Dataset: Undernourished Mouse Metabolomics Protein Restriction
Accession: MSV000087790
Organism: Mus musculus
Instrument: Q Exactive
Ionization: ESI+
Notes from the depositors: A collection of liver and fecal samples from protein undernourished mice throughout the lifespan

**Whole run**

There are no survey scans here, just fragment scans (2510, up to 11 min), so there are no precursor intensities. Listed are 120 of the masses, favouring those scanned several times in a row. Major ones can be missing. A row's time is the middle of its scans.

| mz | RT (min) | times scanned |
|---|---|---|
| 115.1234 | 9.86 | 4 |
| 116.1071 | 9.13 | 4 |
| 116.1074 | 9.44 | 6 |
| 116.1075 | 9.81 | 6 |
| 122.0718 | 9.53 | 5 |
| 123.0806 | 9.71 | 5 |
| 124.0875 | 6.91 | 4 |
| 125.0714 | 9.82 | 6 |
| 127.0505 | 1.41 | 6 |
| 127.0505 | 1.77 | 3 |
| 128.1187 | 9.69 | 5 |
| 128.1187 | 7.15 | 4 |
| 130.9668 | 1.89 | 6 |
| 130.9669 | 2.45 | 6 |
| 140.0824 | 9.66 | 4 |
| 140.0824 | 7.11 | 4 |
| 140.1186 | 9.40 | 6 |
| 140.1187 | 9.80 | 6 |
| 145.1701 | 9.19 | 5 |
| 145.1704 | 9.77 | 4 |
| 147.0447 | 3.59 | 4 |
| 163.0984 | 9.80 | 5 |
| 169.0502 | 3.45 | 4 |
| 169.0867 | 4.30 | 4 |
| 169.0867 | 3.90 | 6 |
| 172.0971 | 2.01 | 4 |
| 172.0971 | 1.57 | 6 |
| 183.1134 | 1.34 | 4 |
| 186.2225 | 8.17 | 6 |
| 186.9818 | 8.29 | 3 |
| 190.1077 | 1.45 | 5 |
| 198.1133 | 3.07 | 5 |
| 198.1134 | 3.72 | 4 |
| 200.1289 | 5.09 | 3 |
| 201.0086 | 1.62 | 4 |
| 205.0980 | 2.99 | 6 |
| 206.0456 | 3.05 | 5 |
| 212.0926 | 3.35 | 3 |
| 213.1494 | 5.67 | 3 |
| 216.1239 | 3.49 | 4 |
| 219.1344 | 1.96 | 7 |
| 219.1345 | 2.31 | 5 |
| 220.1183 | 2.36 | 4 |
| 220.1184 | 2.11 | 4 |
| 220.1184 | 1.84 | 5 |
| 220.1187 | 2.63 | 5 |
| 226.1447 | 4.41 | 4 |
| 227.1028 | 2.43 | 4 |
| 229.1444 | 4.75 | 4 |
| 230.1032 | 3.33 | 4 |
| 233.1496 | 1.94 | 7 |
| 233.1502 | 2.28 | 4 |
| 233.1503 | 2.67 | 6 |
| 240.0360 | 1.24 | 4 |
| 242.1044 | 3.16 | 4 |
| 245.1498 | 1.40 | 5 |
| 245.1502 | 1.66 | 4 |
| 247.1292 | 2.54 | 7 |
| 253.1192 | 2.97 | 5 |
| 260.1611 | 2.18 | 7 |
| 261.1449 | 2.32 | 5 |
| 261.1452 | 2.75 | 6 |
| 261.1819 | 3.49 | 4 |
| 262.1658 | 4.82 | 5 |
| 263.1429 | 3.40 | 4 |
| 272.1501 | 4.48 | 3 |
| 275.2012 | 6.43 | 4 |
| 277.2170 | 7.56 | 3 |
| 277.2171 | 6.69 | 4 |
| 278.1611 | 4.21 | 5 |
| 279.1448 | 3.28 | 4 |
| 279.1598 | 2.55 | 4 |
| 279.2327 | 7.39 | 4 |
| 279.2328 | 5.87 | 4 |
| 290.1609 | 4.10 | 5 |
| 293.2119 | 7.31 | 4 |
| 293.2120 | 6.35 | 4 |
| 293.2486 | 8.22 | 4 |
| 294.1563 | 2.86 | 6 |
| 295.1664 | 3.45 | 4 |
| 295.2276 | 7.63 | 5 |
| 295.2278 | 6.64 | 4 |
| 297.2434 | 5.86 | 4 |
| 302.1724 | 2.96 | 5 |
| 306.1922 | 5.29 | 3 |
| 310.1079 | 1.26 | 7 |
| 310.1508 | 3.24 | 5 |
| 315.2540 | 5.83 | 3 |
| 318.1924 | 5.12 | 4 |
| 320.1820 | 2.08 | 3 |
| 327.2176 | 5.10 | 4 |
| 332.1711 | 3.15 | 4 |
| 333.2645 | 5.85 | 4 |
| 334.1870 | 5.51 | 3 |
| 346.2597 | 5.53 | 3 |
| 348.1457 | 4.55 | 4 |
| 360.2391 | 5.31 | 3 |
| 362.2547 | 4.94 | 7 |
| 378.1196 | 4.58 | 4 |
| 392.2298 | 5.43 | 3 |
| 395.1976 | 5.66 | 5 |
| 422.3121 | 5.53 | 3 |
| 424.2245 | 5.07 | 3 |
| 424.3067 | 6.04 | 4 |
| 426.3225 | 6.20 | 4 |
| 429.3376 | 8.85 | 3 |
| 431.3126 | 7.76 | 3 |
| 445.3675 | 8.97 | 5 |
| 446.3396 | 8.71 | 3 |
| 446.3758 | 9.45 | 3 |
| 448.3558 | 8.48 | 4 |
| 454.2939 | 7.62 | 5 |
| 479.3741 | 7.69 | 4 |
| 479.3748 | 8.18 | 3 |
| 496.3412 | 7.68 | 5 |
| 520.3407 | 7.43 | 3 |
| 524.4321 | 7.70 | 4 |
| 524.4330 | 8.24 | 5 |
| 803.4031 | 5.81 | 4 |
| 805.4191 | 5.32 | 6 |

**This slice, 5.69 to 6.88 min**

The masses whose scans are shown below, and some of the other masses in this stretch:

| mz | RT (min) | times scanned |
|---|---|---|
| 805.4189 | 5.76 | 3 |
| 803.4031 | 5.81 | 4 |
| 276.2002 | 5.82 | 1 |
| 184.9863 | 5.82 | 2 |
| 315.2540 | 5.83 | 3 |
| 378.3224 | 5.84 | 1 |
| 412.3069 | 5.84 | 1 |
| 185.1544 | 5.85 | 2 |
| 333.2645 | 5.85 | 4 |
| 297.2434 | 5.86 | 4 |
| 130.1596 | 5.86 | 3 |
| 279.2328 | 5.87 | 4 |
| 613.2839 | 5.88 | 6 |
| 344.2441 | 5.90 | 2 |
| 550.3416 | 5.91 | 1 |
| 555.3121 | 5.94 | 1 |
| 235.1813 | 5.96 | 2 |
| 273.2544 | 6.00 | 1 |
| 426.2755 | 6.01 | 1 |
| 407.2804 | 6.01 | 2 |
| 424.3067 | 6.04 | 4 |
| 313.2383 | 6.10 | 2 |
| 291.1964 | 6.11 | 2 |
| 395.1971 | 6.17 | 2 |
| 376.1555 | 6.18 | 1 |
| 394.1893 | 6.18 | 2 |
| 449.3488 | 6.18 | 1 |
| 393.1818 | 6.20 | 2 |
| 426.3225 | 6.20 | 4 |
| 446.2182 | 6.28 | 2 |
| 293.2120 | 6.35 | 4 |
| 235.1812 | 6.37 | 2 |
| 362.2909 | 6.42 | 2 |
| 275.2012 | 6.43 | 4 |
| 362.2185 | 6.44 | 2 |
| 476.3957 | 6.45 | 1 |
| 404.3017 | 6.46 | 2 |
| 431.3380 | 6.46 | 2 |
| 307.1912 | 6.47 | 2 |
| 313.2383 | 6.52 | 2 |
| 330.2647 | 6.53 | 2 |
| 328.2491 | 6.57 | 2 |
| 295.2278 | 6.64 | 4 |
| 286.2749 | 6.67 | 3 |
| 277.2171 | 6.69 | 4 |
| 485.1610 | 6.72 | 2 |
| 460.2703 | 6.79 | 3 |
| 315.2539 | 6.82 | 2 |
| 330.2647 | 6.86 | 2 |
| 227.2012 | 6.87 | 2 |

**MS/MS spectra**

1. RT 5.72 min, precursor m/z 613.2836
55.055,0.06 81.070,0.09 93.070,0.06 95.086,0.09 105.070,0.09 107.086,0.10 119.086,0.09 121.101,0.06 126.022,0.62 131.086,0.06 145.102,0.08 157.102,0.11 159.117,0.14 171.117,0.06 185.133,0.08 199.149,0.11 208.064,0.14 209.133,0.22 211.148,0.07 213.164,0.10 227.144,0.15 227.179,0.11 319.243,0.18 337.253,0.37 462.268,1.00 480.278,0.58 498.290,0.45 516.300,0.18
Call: The ion is C26H49N2O10S2+. (p = 0.97).
Fragment ions:
- m/z 55.055 C4H7+
- m/z 81.070 C6H9+
- m/z 93.070 C7H9+
- m/z 95.086 C7H11+
- m/z 105.070 C8H9+
- m/z 107.086 C8H11+
- m/z 119.086 C9H11+
- m/z 121.101 C9H13+
- m/z 126.022 C2H8NO3S+
- m/z 131.086 C10H11+
- m/z 145.102 C11H13+
- m/z 157.102 C12H13+
- m/z 159.117 C12H15+
- m/z 171.117 C13H15+
- m/z 185.133 C14H17+
- m/z 199.149 C15H19+
- m/z 208.064 C7H14NO4S+
- m/z 211.148 C16H19+
- m/z 213.164 C16H21+
- m/z 227.144 C16H19O+
- m/z 227.179 C17H23+
- m/z 516.300 C26H46NO7S+ loss of H3NO3S

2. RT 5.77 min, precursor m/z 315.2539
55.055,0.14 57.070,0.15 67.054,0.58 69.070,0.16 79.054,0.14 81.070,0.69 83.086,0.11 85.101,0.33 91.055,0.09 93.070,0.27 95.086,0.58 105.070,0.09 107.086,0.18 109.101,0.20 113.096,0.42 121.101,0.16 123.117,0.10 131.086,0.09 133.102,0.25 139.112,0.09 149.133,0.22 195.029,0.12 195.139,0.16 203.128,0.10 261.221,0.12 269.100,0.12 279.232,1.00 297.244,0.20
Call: C18H35O4+; most likely C18H34O4 as [M+H]+. No structure assigned. (p = 0.92).
Fragment ions:
- m/z 55.055 C4H7+
- m/z 57.070 C4H9+
- m/z 67.054 C5H7+
- m/z 69.070 C5H9+
- m/z 79.054 C6H7+
- m/z 81.070 C6H9+
- m/z 83.086 C6H11+
- m/z 85.101 C6H13+
- m/z 91.055 C7H7+
- m/z 93.070 C7H9+
- m/z 95.086 C7H11+
- m/z 105.070 C8H9+
- m/z 107.086 C8H11+
- m/z 109.101 C8H13+
- m/z 113.096 C7H13O+
- m/z 121.101 C9H13+
- m/z 123.117 C9H15+
- m/z 131.086 C10H11+
- m/z 133.102 C10H13+
- m/z 139.112 C9H15O+
- m/z 149.133 C11H17+
- m/z 203.128 C10H19O4+
- m/z 261.221 C18H29O+ loss of 3 H2O
- m/z 279.232 C18H31O2+ loss of 2 H2O
- m/z 297.244 C18H33O3+ loss of H2O

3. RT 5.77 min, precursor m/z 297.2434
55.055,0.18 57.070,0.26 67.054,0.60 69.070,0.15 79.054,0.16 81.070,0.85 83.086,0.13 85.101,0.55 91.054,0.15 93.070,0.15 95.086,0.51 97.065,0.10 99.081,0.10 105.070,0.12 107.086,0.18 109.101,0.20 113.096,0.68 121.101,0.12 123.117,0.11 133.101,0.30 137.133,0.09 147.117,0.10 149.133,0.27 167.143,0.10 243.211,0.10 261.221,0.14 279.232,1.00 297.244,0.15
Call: Elutes with scan 2, and the two masses fit one molecule, C18H34O4, as [M+H]+ there and [M+H-H2O]+ here. So this ion is probably C18H33O3+.
Fragment ions:
- m/z 55.055 C4H7+
- m/z 57.070 C4H9+
- m/z 67.054 C5H7+
- m/z 69.070 C5H9+
- m/z 79.054 C6H7+
- m/z 81.070 C6H9+
- m/z 83.086 C6H11+
- m/z 85.101 C6H13+
- m/z 91.054 C7H7+
- m/z 93.070 C7H9+
- m/z 95.086 C7H11+
- m/z 97.065 C6H9O+
- m/z 99.081 C6H11O+
- m/z 105.070 C8H9+
- m/z 107.086 C8H11+
- m/z 109.101 C8H13+
- m/z 113.096 C7H13O+
- m/z 121.101 C9H13+
- m/z 123.117 C9H15+
- m/z 133.101 C10H13+
- m/z 137.133 C10H17+
- m/z 147.117 C11H15+
- m/z 149.133 C11H17+
- m/z 167.143 C11H19O+
- m/z 243.211 C18H27+ loss of 3 H2O
- m/z 261.221 C18H29O+ loss of 2 H2O
- m/z 279.232 C18H31O2+ loss of H2O
- m/z 297.244 C18H33O3+ (precursor)

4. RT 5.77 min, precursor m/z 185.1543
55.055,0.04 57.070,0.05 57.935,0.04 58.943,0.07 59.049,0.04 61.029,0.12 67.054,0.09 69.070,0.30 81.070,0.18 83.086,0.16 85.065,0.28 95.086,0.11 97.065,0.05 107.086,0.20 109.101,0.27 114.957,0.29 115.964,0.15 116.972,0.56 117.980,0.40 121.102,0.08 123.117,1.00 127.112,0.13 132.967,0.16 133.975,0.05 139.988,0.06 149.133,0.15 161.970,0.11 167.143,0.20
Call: C11H21O2+; most likely C11H20O2 as [M+H]+. No structure assigned. (p = 0.85).
Fragment ions:
- m/z 55.055 C4H7+
- m/z 57.070 C4H9+
- m/z 59.049 C3H7O+
- m/z 61.029 C2H5O2+
- m/z 67.054 C5H7+
- m/z 69.070 C5H9+
- m/z 81.070 C6H9+
- m/z 83.086 C6H11+
- m/z 85.065 C5H9O+
- m/z 95.086 C7H11+ loss of C4H10O2
- m/z 97.065 C6H9O+ loss of C5H12O
- m/z 107.086 C8H11+
- m/z 109.101 C8H13+ loss of C3H8O2
- m/z 121.102 C9H13+
- m/z 123.117 C9H15+ loss of C2H6O2
- m/z 127.112 C8H15O+ loss of C3H6O
- m/z 149.133 C11H17+ loss of 2 H2O
- m/z 167.143 C11H19O+ loss of H2O

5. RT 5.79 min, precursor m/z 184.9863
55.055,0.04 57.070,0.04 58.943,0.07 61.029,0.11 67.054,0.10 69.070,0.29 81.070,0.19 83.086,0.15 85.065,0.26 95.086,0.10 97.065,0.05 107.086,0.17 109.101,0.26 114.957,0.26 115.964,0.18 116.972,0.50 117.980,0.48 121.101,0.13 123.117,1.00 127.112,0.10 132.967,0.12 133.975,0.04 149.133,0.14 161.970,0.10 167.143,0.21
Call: Reads as inorganic or metal-containing ion. A better scan would help confirm this. (p = 0.78)

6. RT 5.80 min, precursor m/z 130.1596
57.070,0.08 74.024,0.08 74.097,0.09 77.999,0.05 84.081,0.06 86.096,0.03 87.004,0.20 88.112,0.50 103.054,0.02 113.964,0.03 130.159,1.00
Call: The ion is C8H20N+. (p = 1.00).
Fragment ions:
- m/z 57.070 C4H9+ loss of C4H11N
- m/z 74.097 C4H12N+ loss of C4H8
- m/z 86.096 C5H12N+ loss of C3H8
- m/z 88.112 C5H14N+ loss of C3H6
- m/z 130.159 C8H20N+ (precursor)

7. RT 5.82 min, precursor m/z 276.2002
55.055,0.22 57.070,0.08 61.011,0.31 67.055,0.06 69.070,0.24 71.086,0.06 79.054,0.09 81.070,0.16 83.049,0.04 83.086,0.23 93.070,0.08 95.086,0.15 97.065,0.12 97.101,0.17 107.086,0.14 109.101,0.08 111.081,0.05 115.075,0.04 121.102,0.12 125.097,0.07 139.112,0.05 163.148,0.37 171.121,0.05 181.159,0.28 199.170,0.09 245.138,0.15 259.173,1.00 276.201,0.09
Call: Best ion formula, uncertain: C14H30NO2S+. A better scan would help confirm this. (p = 0.74).
Possible structures for C14H26O2S [M+NH4]+ (probability):
- 10% CCCCCCCCCC1CC(=O)OCCS1 (in silico)
- 90% other
Fragment ions:
- m/z 55.055 C4H7+
- m/z 57.070 C4H9+
- m/z 61.011 C2H5S+
- m/z 67.055 C5H7+
- m/z 69.070 C5H9+
- m/z 71.086 C5H11+
- m/z 79.054 C6H7+
- m/z 81.070 C6H9+
- m/z 83.049 C5H7O+
- m/z 83.086 C6H11+
- m/z 93.070 C7H9+
- m/z 95.086 C7H11+
- m/z 97.065 C6H9O+
- m/z 97.101 C7H13+
- m/z 107.086 C8H11+
- m/z 109.101 C8H13+
- m/z 111.081 C7H11O+
- m/z 115.075 C6H11O2+
- m/z 121.102 C9H13+
- m/z 125.097 C8H13O+
- m/z 139.112 C9H15O+
- m/z 163.148 C12H19+
- m/z 171.121 C10H19S+
- m/z 181.159 C12H21O+
- m/z 199.170 C12H23O2+ loss of C2H7NS
- m/z 259.173 C14H27O2S+ loss of NH3
- m/z 276.201 C14H30NO2S+ (precursor)

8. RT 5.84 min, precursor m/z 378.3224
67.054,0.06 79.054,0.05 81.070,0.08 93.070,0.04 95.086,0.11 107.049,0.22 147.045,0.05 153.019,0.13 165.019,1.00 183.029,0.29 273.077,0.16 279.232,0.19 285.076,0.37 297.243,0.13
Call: Best ion formula, uncertain: C20H44NO5+. A better scan would help confirm this.

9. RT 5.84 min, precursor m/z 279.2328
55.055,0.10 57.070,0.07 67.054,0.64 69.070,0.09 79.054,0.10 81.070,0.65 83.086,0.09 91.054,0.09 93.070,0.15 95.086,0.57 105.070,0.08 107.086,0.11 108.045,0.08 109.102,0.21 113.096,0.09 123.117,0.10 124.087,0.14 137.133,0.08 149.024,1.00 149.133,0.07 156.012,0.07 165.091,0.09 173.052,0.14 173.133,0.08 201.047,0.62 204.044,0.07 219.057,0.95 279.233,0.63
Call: Comes out with scan 2, and together they fit one molecule, C18H34O4, as [M+H]+ there and [M+H-2H2O]+ here. The ion is then C18H31O2+.

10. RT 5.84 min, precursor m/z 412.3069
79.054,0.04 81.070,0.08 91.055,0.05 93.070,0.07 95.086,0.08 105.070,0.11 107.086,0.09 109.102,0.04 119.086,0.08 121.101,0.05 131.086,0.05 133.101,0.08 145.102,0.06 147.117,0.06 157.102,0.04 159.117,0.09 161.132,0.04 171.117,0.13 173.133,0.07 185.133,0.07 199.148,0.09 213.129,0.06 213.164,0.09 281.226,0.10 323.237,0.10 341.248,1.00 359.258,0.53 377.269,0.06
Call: [M+NH4]+ of C23H38O5; best candidate, uncertain: Norcholic acid, CC(CC(=O)O)C1CCC2C3C(O)CC4CC(O)CCC4(C)C3CC(O)C12C. (p = 0.52).
Possible structures for C23H38O5 [M+NH4]+ (probability):
- 52% Norcholic acid, CC(CC(=O)O)C1CCC2C3C(O)CC4CC(O)CCC4(C)C3CC(O)C12C
- 8% CC(CCC(=O)O)C1CCC2C1C(O)CC1C2C(O)CC2CC(O)CCC21C
- 5% CC(CCC(=O)O)C1CCC2C3C(O)CC4CC(O)CCC4C3CC(O)C12C
- 4% Noravicholic acid, CC(CC(=O)O)C1C(O)CC2C3C(O)CC4CC(O)CCC4(C)C3CCC21C
- 4% CC(CCC(=O)O)C1C(O)CC2C1CCC1C2C(O)CC2CC(O)CCC21C
- 27% other
Fragment ions:
- m/z 79.054 C6H7+
- m/z 81.070 C6H9+
- m/z 91.055 C7H7+
- m/z 93.070 C7H9+
- m/z 95.086 C7H11+
- m/z 105.070 C8H9+
- m/z 107.086 C8H11+
- m/z 109.102 C8H13+
- m/z 119.086 C9H11+
- m/z 121.101 C9H13+
- m/z 131.086 C10H11+
- m/z 133.101 C10H13+
- m/z 145.102 C11H13+
- m/z 147.117 C11H15+
- m/z 157.102 C12H13+
- m/z 159.117 C12H15+
- m/z 161.132 C12H17+
- m/z 171.117 C13H15+
- m/z 173.133 C13H17+
- m/z 185.133 C14H17+
- m/z 199.148 C15H19+
- m/z 213.129 C15H17O+
- m/z 213.164 C16H21+
- m/z 281.226 C21H29+
- m/z 323.237 C23H31O+
- m/z 341.248 C23H33O2+
- m/z 359.258 C23H35O3+ loss of 2 H2O + NH3
- m/z 377.269 C23H37O4+ loss of H2O + NH3

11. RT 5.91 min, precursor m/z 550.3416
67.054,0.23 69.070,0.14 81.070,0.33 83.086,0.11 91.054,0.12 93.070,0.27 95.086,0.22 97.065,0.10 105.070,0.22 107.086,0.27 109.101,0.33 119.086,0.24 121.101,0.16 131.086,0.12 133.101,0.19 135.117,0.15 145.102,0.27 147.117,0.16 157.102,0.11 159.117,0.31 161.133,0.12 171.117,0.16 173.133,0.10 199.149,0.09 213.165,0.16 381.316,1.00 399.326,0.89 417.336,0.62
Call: The ion is C27H52NO8S+. (p = 0.99).
Fragment ions:
- m/z 67.054 C5H7+
- m/z 69.070 C5H9+
- m/z 81.070 C6H9+
- m/z 83.086 C6H11+
- m/z 91.054 C7H7+
- m/z 93.070 C7H9+
- m/z 95.086 C7H11+
- m/z 97.065 C6H9O+
- m/z 105.070 C8H9+
- m/z 107.086 C8H11+
- m/z 109.101 C8H13+
- m/z 119.086 C9H11+
- m/z 121.101 C9H13+
- m/z 131.086 C10H11+
- m/z 133.101 C10H13+
- m/z 135.117 C10H15+
- m/z 145.102 C11H13+
- m/z 147.117 C11H15+
- m/z 157.102 C12H13+
- m/z 159.117 C12H15+
- m/z 161.133 C12H17+
- m/z 171.117 C13H15+
- m/z 173.133 C13H17+
- m/z 199.149 C15H19+
- m/z 213.165 C16H21+

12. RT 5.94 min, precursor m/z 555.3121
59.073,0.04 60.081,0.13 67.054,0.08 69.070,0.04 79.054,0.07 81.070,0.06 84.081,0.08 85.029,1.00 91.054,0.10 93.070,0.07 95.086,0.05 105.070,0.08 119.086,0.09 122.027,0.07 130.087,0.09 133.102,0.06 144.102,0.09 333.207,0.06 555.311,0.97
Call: Small ions: 144.102 C7H14NO2+, 133.102 C10H13+, 130.087 C6H12NO2+, 119.086 C9H11+, 105.070 C8H9+, 95.086 C7H11+, 93.070 C7H9+, 91.054 C7H7+, 85.029 C4H5O2+, 84.081 C5H10N+, 81.070 C6H9+, 79.054 C6H7+, 67.054 C5H7+, 60.081 C3H10N+. Commonly read as 85.029 (the acylcarnitine marker), though other structures fit. Formula candidates: C28H47N2O7S+ 0.37.

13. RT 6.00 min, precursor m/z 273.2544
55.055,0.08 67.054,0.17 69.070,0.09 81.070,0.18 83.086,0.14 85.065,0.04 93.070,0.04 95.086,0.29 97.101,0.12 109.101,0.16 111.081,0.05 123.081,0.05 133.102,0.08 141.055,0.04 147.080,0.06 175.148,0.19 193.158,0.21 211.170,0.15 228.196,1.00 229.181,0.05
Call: Best ion formula, uncertain: C15H33N2O2+. A better scan would help confirm this. (p = 0.72).
Fragment ions:
- m/z 55.055 C4H7+
- m/z 67.054 C5H7+
- m/z 69.070 C5H9+
- m/z 81.070 C6H9+
- m/z 83.086 C6H11+
- m/z 85.065 C5H9O+
- m/z 93.070 C7H9+
- m/z 95.086 C7H11+
- m/z 97.101 C7H13+
- m/z 109.101 C8H13+
- m/z 111.081 C7H11O+
- m/z 123.081 C8H11O+
- m/z 133.102 C10H13+
- m/z 228.196 C13H26NO2+ loss of C2H7N

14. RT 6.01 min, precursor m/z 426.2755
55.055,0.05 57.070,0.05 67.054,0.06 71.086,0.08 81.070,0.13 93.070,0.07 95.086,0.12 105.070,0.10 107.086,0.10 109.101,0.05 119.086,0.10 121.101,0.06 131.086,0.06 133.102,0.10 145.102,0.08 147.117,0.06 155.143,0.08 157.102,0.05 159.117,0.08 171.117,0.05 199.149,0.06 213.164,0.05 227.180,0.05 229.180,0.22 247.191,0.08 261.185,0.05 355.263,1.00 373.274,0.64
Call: Small ions: 159.117 C12H15+, 155.143 C10H19O+, 147.117 C11H15+, 145.102 C11H13+, 133.102 C10H13+, 131.086 C10H11+, 121.101 C9H13+, 119.086 C9H11+, 109.101 C8H13+, 107.086 C8H11+, 105.070 C8H9+, 95.086 C7H11+, 93.070 C7H9+, 81.070 C6H9+, 71.086 C5H11+, 67.054 C5H7+, 57.070 C4H9+. Formula candidates: C25H36N3O3+ 0.12.

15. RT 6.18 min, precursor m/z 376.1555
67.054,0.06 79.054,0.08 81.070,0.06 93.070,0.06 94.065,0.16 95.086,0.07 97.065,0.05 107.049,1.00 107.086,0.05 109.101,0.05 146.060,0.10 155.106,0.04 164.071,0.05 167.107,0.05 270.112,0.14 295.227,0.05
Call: Best ion formula, uncertain: C23H22NO4+. Another ion of the same compound would help confirm this. (p = 0.62).
Fragment ions:
- m/z 67.054 C5H7+
- m/z 79.054 C6H7+
- m/z 81.070 C6H9+
- m/z 93.070 C7H9+
- m/z 94.065 C6H8N+
- m/z 95.086 C7H11+
- m/z 97.065 C6H9O+
- m/z 107.049 C7H7O+
- m/z 107.086 C8H11+
- m/z 109.101 C8H13+
- m/z 146.060 C9H8NO+
- m/z 155.106 C9H15O2+
- m/z 164.071 C9H10NO2+
- m/z 167.107 C10H15O2+
- m/z 270.112 C16H16NO3+

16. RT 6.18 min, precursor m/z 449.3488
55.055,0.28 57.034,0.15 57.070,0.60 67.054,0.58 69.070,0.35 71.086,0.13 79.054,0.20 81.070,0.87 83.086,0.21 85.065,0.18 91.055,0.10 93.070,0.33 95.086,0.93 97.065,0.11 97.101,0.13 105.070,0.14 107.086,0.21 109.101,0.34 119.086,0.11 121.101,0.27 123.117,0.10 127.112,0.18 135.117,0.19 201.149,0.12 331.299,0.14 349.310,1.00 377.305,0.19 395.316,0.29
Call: Best ion formula, uncertain: C24H49O7+. Another ion of the same compound would help confirm this. (p = 0.88).
Fragment ions:
- m/z 55.055 C4H7+
- m/z 57.034 C3H5O+
- m/z 57.070 C4H9+
- m/z 67.054 C5H7+
- m/z 69.070 C5H9+
- m/z 71.086 C5H11+
- m/z 79.054 C6H7+
- m/z 81.070 C6H9+
- m/z 83.086 C6H11+
- m/z 85.065 C5H9O+
- m/z 91.055 C7H7+
- m/z 93.070 C7H9+
- m/z 95.086 C7H11+
- m/z 97.065 C6H9O+
- m/z 97.101 C7H13+
- m/z 105.070 C8H9+
- m/z 107.086 C8H11+
- m/z 109.101 C8H13+
- m/z 119.086 C9H11+
- m/z 121.101 C9H13+
- m/z 123.117 C9H15+
- m/z 127.112 C8H15O+
- m/z 135.117 C10H15+
- m/z 201.149 C11H21O3+
- m/z 349.310 C23H41O2+
- m/z 377.305 C24H41O3+
- m/z 395.316 C24H43O4+ loss of 3 H2O

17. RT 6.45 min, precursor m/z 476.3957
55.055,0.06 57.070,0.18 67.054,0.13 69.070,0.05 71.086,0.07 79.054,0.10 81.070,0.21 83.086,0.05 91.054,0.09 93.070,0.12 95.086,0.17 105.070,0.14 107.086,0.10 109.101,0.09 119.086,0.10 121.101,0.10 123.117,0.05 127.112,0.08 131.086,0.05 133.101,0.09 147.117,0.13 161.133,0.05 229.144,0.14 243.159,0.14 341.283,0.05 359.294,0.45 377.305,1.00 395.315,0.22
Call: C26H54NO6+; most likely C26H50O6 as [M+NH4]+. No structure assigned. (p = 0.88).
Fragment ions:
- m/z 55.055 C4H7+
- m/z 57.070 C4H9+
- m/z 67.054 C5H7+
- m/z 69.070 C5H9+
- m/z 71.086 C5H11+
- m/z 79.054 C6H7+
- m/z 81.070 C6H9+
- m/z 83.086 C6H11+
- m/z 91.054 C7H7+
- m/z 93.070 C7H9+
- m/z 95.086 C7H11+
- m/z 105.070 C8H9+
- m/z 107.086 C8H11+
- m/z 109.101 C8H13+
- m/z 119.086 C9H11+
- m/z 121.101 C9H13+
- m/z 123.117 C9H15+
- m/z 127.112 C8H15O+
- m/z 131.086 C10H11+
- m/z 133.101 C10H13+
- m/z 147.117 C11H15+
- m/z 161.133 C12H17+
- m/z 229.144 C12H21O4+
- m/z 243.159 C13H23O4+
- m/z 359.294 C24H39O2+
- m/z 377.305 C24H41O3+
- m/z 395.315 C24H43O4+

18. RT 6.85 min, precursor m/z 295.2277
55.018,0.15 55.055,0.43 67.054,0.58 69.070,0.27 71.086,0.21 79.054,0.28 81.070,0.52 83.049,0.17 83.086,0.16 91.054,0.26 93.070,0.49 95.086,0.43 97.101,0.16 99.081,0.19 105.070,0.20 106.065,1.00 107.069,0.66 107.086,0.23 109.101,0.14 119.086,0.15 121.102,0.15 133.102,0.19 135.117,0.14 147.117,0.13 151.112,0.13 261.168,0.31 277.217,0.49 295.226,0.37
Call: The ion is C18H31O3+. (p = 1.00).
Fragment ions:
- m/z 55.018 C3H3O+
- m/z 55.055 C4H7+
- m/z 67.054 C5H7+
- m/z 69.070 C5H9+
- m/z 71.086 C5H11+
- m/z 79.054 C6H7+
- m/z 81.070 C6H9+
- m/z 83.049 C5H7O+
- m/z 83.086 C6H11+
- m/z 91.054 C7H7+
- m/z 93.070 C7H9+
- m/z 95.086 C7H11+
- m/z 97.101 C7H13+
- m/z 99.081 C6H11O+
- m/z 105.070 C8H9+
- m/z 107.086 C8H11+
- m/z 109.101 C8H13+
- m/z 119.086 C9H11+
- m/z 121.102 C9H13+
- m/z 133.102 C10H13+
- m/z 135.117 C10H15+
- m/z 147.117 C11H15+
- m/z 151.112 C10H15O+
- m/z 277.217 C18H29O2+ loss of H2O
- m/z 295.226 C18H31O3+ (precursor)

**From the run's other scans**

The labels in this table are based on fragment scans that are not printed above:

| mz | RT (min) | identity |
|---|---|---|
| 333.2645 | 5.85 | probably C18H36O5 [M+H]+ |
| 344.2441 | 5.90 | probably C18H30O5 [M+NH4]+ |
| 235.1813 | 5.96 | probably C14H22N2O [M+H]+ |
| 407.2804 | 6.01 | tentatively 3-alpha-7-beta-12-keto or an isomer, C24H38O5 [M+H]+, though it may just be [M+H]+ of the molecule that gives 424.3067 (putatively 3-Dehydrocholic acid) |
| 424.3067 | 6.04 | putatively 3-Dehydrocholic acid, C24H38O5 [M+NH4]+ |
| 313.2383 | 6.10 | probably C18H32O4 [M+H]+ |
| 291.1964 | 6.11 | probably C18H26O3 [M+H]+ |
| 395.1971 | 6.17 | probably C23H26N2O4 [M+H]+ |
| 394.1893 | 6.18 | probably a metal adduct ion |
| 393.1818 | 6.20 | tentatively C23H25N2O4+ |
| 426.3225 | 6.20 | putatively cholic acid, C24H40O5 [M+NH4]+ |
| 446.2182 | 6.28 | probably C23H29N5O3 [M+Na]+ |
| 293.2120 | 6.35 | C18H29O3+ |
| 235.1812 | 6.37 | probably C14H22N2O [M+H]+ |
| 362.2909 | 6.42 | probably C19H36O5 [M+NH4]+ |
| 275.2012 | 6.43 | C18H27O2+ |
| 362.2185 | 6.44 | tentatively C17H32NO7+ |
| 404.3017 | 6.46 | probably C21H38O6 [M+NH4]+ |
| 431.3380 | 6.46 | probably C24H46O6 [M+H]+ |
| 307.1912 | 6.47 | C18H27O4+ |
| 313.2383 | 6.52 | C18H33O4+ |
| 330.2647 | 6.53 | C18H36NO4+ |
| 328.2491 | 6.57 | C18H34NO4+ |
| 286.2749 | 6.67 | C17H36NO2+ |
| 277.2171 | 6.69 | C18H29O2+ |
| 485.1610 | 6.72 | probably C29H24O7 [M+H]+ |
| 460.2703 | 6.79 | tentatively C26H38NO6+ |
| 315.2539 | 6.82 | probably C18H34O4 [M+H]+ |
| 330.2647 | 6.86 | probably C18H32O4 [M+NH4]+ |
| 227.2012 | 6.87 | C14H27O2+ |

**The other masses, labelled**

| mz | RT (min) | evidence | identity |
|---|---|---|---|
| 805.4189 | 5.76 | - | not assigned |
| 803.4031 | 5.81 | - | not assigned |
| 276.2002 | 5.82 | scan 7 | tentatively C14H30NO2S+ |
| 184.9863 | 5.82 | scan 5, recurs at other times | probably an inorganic or metal-containing ion (perhaps background, or a peak's tail) |
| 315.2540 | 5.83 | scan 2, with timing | probably [M+H-H2O]+ of the molecule that gives 333.2645 (C18H36O5) |
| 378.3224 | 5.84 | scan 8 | tentatively C20H44NO5+ |
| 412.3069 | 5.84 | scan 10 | tentatively Norcholic acid, C23H38O5 [M+NH4]+ |
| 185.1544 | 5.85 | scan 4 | probably C11H20O2 [M+H]+ |
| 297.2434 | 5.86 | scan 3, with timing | probably [M+H-2H2O]+ of the molecule that gives 333.2645 (C18H36O5) |
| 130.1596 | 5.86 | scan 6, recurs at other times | C8H20N+ (perhaps background, or a peak's tail) |
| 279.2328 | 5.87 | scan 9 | probably C18H31O2+ |
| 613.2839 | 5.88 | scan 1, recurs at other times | C26H49N2O10S2+ (perhaps background, or a peak's tail) |
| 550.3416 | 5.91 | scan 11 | C27H52NO8S+ |
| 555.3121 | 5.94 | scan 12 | not assigned |
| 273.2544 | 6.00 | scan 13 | tentatively C15H33N2O2+ |
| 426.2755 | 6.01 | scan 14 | not assigned |
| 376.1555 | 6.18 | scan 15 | tentatively C23H22NO4+ |
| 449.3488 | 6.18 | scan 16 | tentatively C24H49O7+ |
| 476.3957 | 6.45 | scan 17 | probably C26H50O6 [M+NH4]+ |
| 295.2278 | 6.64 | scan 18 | C18H31O3+ |

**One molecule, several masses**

- At 5.85 min, 3 masses probably come from one molecule, C18H36O5: 333.2645 [M+H]+, 315.2540 [M+H-H2O]+ and 297.2434 [M+H-2H2O]+.